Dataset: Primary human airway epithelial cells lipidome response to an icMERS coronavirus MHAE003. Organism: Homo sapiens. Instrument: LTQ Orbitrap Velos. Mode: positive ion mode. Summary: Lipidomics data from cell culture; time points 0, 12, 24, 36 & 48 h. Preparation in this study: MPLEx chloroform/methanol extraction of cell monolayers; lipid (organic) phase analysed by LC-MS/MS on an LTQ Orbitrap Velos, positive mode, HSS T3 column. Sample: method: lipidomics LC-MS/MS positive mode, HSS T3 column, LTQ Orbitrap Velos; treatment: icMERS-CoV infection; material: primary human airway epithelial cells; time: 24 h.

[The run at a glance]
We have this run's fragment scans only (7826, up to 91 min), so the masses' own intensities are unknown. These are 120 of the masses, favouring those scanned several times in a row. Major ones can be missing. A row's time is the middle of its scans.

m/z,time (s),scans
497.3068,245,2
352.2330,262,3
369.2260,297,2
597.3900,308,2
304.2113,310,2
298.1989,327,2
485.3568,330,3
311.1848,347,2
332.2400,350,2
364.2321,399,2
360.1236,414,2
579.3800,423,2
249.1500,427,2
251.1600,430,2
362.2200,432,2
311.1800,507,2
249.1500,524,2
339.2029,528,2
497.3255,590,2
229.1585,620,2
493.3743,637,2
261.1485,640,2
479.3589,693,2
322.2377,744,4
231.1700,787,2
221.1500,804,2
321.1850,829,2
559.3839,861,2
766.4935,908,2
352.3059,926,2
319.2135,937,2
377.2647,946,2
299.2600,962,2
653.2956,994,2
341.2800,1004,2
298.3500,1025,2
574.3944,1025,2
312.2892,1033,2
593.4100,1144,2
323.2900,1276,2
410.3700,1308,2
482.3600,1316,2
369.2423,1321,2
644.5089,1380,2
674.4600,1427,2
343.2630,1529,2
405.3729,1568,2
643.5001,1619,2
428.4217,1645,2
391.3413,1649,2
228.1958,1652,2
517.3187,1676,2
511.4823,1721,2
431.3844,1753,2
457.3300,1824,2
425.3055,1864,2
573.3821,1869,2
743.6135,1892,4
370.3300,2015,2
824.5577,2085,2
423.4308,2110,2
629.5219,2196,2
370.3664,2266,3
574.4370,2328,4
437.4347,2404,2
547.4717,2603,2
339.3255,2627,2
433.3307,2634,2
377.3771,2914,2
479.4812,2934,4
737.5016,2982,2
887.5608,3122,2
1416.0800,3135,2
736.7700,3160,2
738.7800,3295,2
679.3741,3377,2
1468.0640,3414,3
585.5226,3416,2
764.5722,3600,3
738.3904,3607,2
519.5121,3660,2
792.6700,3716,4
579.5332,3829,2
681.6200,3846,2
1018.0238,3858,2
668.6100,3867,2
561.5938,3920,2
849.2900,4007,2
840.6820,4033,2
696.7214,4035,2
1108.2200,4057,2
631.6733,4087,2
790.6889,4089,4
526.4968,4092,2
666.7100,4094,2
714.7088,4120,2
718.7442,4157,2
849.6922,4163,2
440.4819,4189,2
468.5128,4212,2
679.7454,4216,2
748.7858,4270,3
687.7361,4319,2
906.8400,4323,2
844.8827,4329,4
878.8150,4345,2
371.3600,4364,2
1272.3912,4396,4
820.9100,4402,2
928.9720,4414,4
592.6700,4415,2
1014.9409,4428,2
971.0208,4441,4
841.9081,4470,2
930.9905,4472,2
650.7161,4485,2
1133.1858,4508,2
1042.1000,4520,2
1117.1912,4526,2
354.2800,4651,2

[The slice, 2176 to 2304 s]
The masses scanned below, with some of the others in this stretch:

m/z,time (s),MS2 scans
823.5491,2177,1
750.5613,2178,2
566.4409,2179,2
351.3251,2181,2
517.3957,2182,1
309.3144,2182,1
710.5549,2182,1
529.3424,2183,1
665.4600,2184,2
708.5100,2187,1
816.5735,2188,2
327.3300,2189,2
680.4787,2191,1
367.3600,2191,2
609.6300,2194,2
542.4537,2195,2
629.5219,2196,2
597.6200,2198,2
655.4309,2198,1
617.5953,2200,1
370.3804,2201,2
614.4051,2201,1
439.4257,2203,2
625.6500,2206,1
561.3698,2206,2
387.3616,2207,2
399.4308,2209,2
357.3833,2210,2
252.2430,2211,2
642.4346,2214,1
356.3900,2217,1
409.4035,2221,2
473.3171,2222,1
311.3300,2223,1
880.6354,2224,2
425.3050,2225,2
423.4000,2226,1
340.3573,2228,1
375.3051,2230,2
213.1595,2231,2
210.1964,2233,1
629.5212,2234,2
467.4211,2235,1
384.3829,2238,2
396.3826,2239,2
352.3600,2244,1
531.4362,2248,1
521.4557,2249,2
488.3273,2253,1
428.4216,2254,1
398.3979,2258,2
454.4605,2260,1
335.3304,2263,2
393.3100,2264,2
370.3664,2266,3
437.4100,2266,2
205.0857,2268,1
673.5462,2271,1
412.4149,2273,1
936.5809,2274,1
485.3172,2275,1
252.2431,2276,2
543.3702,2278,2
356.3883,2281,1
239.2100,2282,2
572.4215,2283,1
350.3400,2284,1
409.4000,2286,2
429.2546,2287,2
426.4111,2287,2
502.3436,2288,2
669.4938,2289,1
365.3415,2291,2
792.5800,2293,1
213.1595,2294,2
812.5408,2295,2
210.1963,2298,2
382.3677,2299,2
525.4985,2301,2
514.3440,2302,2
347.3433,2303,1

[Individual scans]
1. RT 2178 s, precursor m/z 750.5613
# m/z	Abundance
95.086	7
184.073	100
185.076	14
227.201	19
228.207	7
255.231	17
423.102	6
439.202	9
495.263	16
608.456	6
Best ion formula, uncertain: C40H81NO9P+.
Fragment ions: 95.086: C7H11+ | 184.073: C5H15NO4P+ | 227.201: C14H27O2+ | 255.231: C16H31O2+

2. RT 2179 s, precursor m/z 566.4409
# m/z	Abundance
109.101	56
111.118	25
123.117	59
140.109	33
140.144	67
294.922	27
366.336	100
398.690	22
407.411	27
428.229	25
Best ion formula, uncertain: C33H60NO6+. A better scan would help confirm this.
Fragment ions: 109.101: C8H13+ | 111.118: C8H15+ | 123.117: C9H15+ | 140.144: C9H18N+ | 366.336: C23H44NO2+

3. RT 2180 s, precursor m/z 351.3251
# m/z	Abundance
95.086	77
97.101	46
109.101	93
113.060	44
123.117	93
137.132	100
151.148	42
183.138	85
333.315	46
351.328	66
The ion is C23H43O2+.
Fragment ions: 95.086: C7H11+ | 97.101: C7H13+ | 109.101: C8H13+ | 113.060: C6H9O2+ | 123.117: C9H15+ | 137.132: C10H17+ | 151.148: C11H19+ | 183.138: C11H19O2+ | 333.315: C23H41O+ loss of H2O | 351.328: precursor

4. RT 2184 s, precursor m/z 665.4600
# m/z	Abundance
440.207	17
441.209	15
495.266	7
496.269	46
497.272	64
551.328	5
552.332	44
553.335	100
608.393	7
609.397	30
Best ion formula, uncertain: C42H64O4P+. What was isolated is the M+2 isotope of that ion.

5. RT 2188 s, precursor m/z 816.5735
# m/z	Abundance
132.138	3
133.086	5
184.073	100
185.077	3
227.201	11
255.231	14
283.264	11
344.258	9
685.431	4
Tentatively the lipid PS 38:2 (C44H82NO10P, [M+H]+).
Fragment ions: 184.073: C5H15NO4P+ | 227.201: C14H27O2+ | 255.231: C16H31O2+ | 283.264: C18H35O2+ | 344.258: C22H34NO2+

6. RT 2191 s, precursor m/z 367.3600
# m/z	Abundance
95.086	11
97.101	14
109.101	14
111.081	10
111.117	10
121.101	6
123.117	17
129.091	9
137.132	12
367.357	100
Small ions: 137.132 C10H17+, 123.117 C9H15+, 121.101 C9H13+, 111.117 C8H15+, 109.101 C8H13+, 97.101 C7H13+, 95.086 C7H11+.

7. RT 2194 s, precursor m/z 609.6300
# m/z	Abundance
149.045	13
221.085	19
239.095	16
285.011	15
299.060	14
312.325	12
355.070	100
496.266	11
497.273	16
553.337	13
Reads as siloxane background ion. A better scan would help confirm this.

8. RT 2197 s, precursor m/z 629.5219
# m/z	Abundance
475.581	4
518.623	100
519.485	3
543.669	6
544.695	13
Reads as inorganic or metal-containing ion. A better scan would help confirm this.

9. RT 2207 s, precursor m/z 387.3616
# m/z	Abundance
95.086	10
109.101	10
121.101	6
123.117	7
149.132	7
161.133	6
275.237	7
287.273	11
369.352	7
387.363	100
The ion is C27H47O+.
Fragment ions: 95.086: C7H11+ | 109.101: C8H13+ | 121.101: C9H13+ | 123.117: C9H15+ | 149.132: C11H17+ | 161.133: C12H17+ | 275.237: C19H31O+ | 287.273: C21H35+ | 369.352: C27H45+ loss of H2O | 387.363: precursor

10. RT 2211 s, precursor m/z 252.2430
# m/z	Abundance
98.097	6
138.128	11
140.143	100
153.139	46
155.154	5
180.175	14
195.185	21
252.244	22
C15H30N3+; most likely C15H29N3 as [M+H]+. No structure assigned.
Fragment ions: 98.097: C6H12N+ | 138.128: C9H16N+ | 140.143: C9H18N+ | 153.139: C9H17N2+ loss of C6H13N | 155.154: C9H19N2+ loss of C6H11N | 180.175: C12H22N+ loss of C3H8N2 | 195.185: C12H23N2+ loss of C3H7N | 252.244: precursor

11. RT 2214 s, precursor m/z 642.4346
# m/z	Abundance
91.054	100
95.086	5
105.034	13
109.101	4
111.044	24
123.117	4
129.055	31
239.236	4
C38H60NO7+; most likely C38H56O7 as [M+NH4]+. No structure assigned.
Chance of each structure for C38H56O7 [M+NH4]+: 6% CCCCCCCCCCCCCCCCCC(=O)OCC(O)C1OC(c2ccccc2)OC2COC(c3ccccc3)OC21 | 4% CC(C)CCCCCCCCCCCCCCC(=O)OCC(O)C1OC(c2ccccc2)OC2COC(c3ccccc3)OC21 | 90% none of these
Fragment ions: 91.054: C7H7+ | 95.086: C7H11+ | 105.034: C7H5O+ | 109.101: C8H13+ | 111.044: C6H7O2+ | 129.055: C6H9O3+

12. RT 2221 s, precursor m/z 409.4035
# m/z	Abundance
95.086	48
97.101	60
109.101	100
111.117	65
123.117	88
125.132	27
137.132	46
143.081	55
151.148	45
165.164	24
C27H53O2+; most likely C27H52O2 as [M+H]+. No structure assigned.
Fragment ions: 95.086: C7H11+ | 97.101: C7H13+ | 109.101: C8H13+ | 111.117: C8H15+ | 123.117: C9H15+ | 125.132: C9H17+ | 137.132: C10H17+ | 151.148: C11H19+ | 165.164: C12H21+

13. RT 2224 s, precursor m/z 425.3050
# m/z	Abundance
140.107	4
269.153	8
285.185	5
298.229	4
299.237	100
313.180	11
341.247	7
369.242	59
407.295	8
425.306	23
The ion is C28H41O3+.
Fragment ions: 269.153: C18H21O2+ | 285.185: C19H25O2+ | 299.237: C21H31O+ | 313.180: C20H25O3+ | 341.247: C23H33O2+ loss of C5H8O | 369.242: C24H33O3+ loss of C4H8 | 407.295: C28H39O2+ loss of H2O | 425.306: precursor

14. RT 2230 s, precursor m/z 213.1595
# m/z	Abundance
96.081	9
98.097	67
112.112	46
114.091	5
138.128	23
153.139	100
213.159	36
C11H21N2O2+; most likely C11H20N2O2 as [M+H]+. No structure assigned.
Fragment ions: 96.081: C6H10N+ | 98.097: C6H12N+ | 112.112: C7H14N+ | 114.091: C6H12NO+ loss of C5H9NO | 138.128: C9H16N+ loss of C2H5NO2 | 153.139: C9H17N2+ loss of C2H4O2 | 213.159: precursor

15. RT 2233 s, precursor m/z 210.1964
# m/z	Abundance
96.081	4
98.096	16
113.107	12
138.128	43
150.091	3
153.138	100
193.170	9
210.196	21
C12H24N3+; most likely C12H23N3 as [M+H]+. No structure assigned.
Fragment ions: 96.081: C6H10N+ | 98.096: C6H12N+ | 113.107: C6H13N2+ loss of C6H11N | 138.128: C9H16N+ loss of C3H8N2 | 153.138: C9H17N2+ loss of C3H7N | 193.170: C12H21N2+ loss of NH3 | 210.196: precursor

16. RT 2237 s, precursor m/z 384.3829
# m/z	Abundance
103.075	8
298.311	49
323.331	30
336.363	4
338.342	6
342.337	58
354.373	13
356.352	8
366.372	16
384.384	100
Best ion formula, uncertain: C24H50NO2+.
Fragment ions: 103.075: C5H11O2+ | 298.311: C19H40NO+ loss of C5H10O | 323.331: C22H43O+ loss of C2H7NO | 336.363: C23H46N+ loss of CH4O2 | 338.342: C22H44NO+ loss of C2H6O | 342.337: C21H44NO2+ loss of C3H6 | 354.373: C23H48NO+ loss of CH2O | 356.352: C22H46NO2+ loss of C2H4 | 366.372: C24H48NO+ loss of H2O | 384.384: precursor

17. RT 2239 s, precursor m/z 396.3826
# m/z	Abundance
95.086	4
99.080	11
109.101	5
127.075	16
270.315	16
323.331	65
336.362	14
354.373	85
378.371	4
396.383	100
C25H50NO2+; most likely C25H49NO2 as [M+H]+. No structure assigned.
Fragment ions: 95.086: C7H11+ | 99.080: C6H11O+ | 109.101: C8H13+ | 127.075: C7H11O2+ | 270.315: C18H40N+ | 323.331: C22H43O+ loss of C3H7NO | 336.362: C23H46N+ loss of C2H4O2 | 354.373: C23H48NO+ loss of C2H2O | 378.371: C25H48NO+ loss of H2O | 396.383: precursor

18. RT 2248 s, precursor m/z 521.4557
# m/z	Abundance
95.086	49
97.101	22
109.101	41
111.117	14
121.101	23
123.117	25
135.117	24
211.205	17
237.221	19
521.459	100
C33H61O4+; most likely C33H62O5 as [M+H-H2O]+. No structure assigned.
Fragment ions: 95.086: C7H11+ | 97.101: C7H13+ | 109.101: C8H13+ | 111.117: C8H15+ | 121.101: C9H13+ | 123.117: C9H15+ | 135.117: C10H15+ | 211.205: C14H27O+ | 237.221: C16H29O+ | 521.459: precursor

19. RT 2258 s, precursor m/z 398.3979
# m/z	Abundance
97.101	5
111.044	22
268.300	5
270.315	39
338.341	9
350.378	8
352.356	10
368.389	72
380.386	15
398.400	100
C25H52NO2+; most likely C25H51NO2 as [M+H]+. No structure assigned.
Fragment ions: 97.101: C7H13+ | 268.300: C18H38N+ | 270.315: C18H40N+ | 338.341: C22H44NO+ loss of C3H8O | 350.378: C24H48N+ loss of CH4O2 | 352.356: C23H46NO+ loss of C2H6O | 368.389: C24H50NO+ loss of CH2O | 398.400: precursor

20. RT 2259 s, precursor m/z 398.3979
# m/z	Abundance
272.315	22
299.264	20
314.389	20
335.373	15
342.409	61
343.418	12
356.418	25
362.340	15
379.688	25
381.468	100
The ion is C25H52NO2+. A better scan would help confirm this. Some main peaks are unassigned, so the spectrum may be mixed.

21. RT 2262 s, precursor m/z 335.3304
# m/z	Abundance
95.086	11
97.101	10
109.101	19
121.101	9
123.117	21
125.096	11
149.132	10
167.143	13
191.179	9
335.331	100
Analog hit: Lactobacillic acid | CCCCCCC1CC1CCCCCCCCCC(=O)O | [M+H-H2O]+ | delta +56.0626 | +C4H8. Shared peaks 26, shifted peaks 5. That gives C23H43O+. The scaffold is a hypothesis.
Fragment ions: 95.086: C7H11+ | 97.101: C7H13+ | 109.101: C8H13+ | 121.101: C9H13+ | 123.117: C9H15+ | 125.096: C8H13O+ | 149.132: C11H17+ | 167.143: C11H19O+ | 191.179: C14H23+ | 335.331: precursor

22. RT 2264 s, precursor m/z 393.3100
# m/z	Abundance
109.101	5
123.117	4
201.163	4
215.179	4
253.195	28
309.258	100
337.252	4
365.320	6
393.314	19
Formula candidates: C23H41N2O3+ 0.18.

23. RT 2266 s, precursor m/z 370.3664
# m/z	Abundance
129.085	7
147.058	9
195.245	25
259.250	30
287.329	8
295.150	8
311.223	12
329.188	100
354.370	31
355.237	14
The ion is C23H48NO2+. A better scan would help confirm this. Some main peaks are unassigned, so the spectrum may be mixed.

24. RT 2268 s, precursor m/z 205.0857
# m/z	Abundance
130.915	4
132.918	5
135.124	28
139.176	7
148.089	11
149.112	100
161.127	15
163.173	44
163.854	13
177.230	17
Best ion formula, uncertain: C12H13O3+. A better scan would help confirm this. Some main peaks are unassigned, so the spectrum may be mixed.

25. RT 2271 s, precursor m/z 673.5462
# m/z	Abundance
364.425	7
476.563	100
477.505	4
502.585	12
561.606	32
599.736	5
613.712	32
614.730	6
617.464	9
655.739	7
Reads as inorganic or metal-containing ion.

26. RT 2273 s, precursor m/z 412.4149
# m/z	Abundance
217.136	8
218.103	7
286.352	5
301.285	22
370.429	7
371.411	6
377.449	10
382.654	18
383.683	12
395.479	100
Best ion formula, uncertain: C26H54NO2+. A better scan would help confirm this. Some main peaks are unassigned, so the spectrum may be mixed.

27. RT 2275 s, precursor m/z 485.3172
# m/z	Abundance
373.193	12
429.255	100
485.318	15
Best ion formula, uncertain: C30H46O3P+.
Fragment ions: 373.193: C22H30O3P+ | 429.255: C26H38O3P+ loss of C4H8 | 485.318: precursor

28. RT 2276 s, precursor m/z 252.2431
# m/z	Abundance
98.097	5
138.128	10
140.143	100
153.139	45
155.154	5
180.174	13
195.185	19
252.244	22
C15H30N3+; most likely C15H29N3 as [M+H]+. No structure assigned.
Fragment ions: 98.097: C6H12N+ | 138.128: C9H16N+ | 140.143: C9H18N+ | 153.139: C9H17N2+ loss of C6H13N | 155.154: C9H19N2+ loss of C6H11N | 180.174: C12H22N+ loss of C3H8N2 | 195.185: C12H23N2+ loss of C3H7N | 252.244: precursor

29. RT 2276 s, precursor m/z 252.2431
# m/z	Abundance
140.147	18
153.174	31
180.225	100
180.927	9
The ion is C15H30N3+. A better scan would help confirm this. Some main peaks are unassigned, so the spectrum may be mixed.

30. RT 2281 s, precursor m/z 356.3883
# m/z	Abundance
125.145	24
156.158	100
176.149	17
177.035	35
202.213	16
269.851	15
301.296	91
Best ion formula, uncertain: C23H50NO+. A better scan would help confirm this. Some main peaks are unassigned, so the spectrum may be mixed.

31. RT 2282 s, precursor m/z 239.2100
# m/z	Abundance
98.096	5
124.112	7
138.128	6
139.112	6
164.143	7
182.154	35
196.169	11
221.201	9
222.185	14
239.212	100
The ion is C14H27N2O+.
Fragment ions: 98.096: C6H12N+ | 124.112: C8H14N+ | 138.128: C9H16N+ | 139.112: C9H15O+ | 164.143: C11H18N+ loss of C3H9NO | 182.154: C11H20NO+ loss of C3H7N | 196.169: C12H22NO+ loss of C2H5N | 221.201: C14H25N2+ loss of H2O | 222.185: C14H24NO+ loss of NH3 | 239.212: precursor

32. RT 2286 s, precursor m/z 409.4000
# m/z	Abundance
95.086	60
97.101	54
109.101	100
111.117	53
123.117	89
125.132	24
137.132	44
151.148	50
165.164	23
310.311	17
C27H53O2+; most likely C27H52O2 as [M+H]+. No structure assigned.
Fragment ions: 95.086: C7H11+ | 97.101: C7H13+ | 109.101: C8H13+ | 111.117: C8H15+ | 123.117: C9H15+ | 125.132: C9H17+ | 137.132: C10H17+ | 151.148: C11H19+ | 165.164: C12H21+

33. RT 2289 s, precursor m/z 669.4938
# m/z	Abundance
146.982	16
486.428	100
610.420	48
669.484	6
Tentatively the lipid SM 30:1;O2 (C35H71N2O6P, [M+Na]+).
Fragment ions: 146.982: C2H5NaO4P+ | 610.420: C32H62NNaO6P+ loss of C3H9N

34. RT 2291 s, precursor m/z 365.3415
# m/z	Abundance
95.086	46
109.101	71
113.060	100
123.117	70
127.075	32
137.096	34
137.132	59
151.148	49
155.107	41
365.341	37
The ion is C24H45O2+.
Fragment ions: 95.086: C7H11+ | 109.101: C8H13+ | 113.060: C6H9O2+ | 123.117: C9H15+ | 127.075: C7H11O2+ | 137.096: C9H13O+ | 137.132: C10H17+ | 151.148: C11H19+ | 155.107: C9H15O2+ | 365.341: precursor

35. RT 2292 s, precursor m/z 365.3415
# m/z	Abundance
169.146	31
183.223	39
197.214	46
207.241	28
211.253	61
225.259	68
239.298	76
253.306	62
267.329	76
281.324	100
The ion is C24H45O2+. A better scan would help confirm this. Some main peaks are unassigned, so the spectrum may be mixed.

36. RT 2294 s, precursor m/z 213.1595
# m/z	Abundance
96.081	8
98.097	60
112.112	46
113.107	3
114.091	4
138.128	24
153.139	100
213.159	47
C11H21N2O2+; most likely C11H20N2O2 as [M+H]+. No structure assigned.
Fragment ions: 96.081: C6H10N+ | 98.097: C6H12N+ | 112.112: C7H14N+ | 114.091: C6H12NO+ loss of C5H9NO | 138.128: C9H16N+ loss of C2H5NO2 | 153.139: C9H17N2+ loss of C2H4O2 | 213.159: precursor

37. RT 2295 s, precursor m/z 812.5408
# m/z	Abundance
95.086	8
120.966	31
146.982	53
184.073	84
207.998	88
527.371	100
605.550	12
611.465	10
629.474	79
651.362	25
Tentatively the lipid PS 38:4 (C44H78NO10P, [M+H]+).
Fragment ions: 95.086: C7H11+ | 184.073: C5H15NO4P+ | 605.550: C39H73O4+

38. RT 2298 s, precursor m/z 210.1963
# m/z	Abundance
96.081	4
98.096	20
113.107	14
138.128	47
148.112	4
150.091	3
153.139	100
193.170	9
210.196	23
C12H24N3+; most likely C12H23N3 as [M+H]+. No structure assigned.
Fragment ions: 96.081: C6H10N+ | 98.096: C6H12N+ | 113.107: C6H13N2+ loss of C6H11N | 138.128: C9H16N+ loss of C3H8N2 | 153.139: C9H17N2+ loss of C3H7N | 193.170: C12H21N2+ loss of NH3 | 210.196: precursor

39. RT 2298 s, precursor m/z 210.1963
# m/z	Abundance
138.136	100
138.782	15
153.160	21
The ion is C12H24N3+. A better scan would help confirm this. Some main peaks are unassigned, so the spectrum may be mixed.

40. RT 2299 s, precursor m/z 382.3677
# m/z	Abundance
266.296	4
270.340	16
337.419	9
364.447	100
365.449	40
The ion is C24H48NO2+. A better scan would help confirm this. Some main peaks are unassigned, so the spectrum may be mixed.

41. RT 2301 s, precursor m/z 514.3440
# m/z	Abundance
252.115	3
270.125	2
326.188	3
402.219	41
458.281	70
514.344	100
Mass differences fit C4H8 to 458.281. Formula candidates: C31H49NO3P+ 0.12.

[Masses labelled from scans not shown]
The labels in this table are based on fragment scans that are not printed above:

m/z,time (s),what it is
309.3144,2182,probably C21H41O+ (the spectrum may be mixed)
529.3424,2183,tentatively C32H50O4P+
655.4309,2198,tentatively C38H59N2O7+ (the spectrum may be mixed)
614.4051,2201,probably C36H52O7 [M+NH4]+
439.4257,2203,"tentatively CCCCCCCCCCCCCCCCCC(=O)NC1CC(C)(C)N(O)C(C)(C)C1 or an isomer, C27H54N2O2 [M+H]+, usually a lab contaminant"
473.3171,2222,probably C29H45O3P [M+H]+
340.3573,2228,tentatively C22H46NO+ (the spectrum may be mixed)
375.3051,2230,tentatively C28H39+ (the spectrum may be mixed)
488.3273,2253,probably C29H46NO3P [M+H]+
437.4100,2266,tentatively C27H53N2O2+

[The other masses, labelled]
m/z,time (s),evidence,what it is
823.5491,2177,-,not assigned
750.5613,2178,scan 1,tentatively C40H81NO9P+
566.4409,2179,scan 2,tentatively C33H60NO6+
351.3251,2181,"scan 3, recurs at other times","C23H43O2+ (perhaps background, or a peak's tail)"
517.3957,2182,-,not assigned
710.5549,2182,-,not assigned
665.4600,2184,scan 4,perhaps an isotope peak of C42H64O4P+
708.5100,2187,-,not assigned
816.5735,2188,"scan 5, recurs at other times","tentatively PS 38:2, C44H82NO10P [M+H]+ (perhaps background, or a peak's tail)"
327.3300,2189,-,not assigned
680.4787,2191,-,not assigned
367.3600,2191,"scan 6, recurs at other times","not assigned (perhaps background, or a peak's tail)"
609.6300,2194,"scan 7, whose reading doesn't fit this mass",not assigned
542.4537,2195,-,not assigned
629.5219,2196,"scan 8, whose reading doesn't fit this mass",not assigned
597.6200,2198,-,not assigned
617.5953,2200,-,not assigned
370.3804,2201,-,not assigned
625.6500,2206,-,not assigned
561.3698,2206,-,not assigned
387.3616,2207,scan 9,C27H47O+
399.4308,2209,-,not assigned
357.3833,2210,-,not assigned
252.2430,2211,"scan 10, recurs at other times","probably C15H29N3 [M+H]+ (perhaps background, or a peak's tail)"
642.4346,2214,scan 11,probably C38H56O7 [M+NH4]+
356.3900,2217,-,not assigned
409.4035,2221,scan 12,probably C27H52O2 [M+H]+
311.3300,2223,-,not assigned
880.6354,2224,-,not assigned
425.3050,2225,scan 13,C28H41O3+
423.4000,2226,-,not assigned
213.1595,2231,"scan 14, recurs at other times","probably C11H20N2O2 [M+H]+ (perhaps background, or a peak's tail)"
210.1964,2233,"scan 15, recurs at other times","probably C12H23N3 [M+H]+ (perhaps background, or a peak's tail)"
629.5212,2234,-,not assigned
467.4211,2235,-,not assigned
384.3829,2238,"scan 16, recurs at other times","tentatively C24H50NO2+ (perhaps background, or a peak's tail)"
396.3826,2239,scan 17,probably C25H49NO2 [M+H]+
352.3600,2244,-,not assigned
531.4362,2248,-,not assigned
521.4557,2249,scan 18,probably C33H62O5 [M+H-H2O]+
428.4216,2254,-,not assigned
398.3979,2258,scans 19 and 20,probably C25H51NO2 [M+H]+
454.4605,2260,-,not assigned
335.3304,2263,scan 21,C23H43O+
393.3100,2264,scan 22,not assigned
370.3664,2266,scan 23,probably C23H48NO2+ (the spectrum may be mixed)
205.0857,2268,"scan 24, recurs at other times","tentatively C12H13O3+ (the spectrum may be mixed) (perhaps background, or a peak's tail)"
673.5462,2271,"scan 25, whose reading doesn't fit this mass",not assigned
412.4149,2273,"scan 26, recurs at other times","tentatively C26H54NO2+ (the spectrum may be mixed) (perhaps background, or a peak's tail)"
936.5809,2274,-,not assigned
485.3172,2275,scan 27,tentatively C30H46O3P+
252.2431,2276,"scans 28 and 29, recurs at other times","probably C15H29N3 [M+H]+ (perhaps background, or a peak's tail)"
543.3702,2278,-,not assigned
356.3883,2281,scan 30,tentatively C23H50NO+ (the spectrum may be mixed)
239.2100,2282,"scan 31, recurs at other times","C14H27N2O+ (perhaps background, or a peak's tail)"
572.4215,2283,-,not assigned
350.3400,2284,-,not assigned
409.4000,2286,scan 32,probably C27H52O2 [M+H]+
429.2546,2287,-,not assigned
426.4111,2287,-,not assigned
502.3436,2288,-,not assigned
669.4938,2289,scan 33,"tentatively SM 30:1;O2, C35H71N2O6P [M+Na]+"
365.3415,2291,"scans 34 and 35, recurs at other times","C24H45O2+ (perhaps background, or a peak's tail)"
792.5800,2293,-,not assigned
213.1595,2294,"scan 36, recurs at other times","probably C11H20N2O2 [M+H]+ (perhaps background, or a peak's tail)"
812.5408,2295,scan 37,"tentatively PS 38:4, C44H78NO10P [M+H]+"
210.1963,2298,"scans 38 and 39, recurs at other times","probably C12H23N3 [M+H]+ (perhaps background, or a peak's tail)"
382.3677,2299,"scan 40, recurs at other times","probably C24H48NO2+ (the spectrum may be mixed) (perhaps background, or a peak's tail)"
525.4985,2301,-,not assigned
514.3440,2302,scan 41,not assigned
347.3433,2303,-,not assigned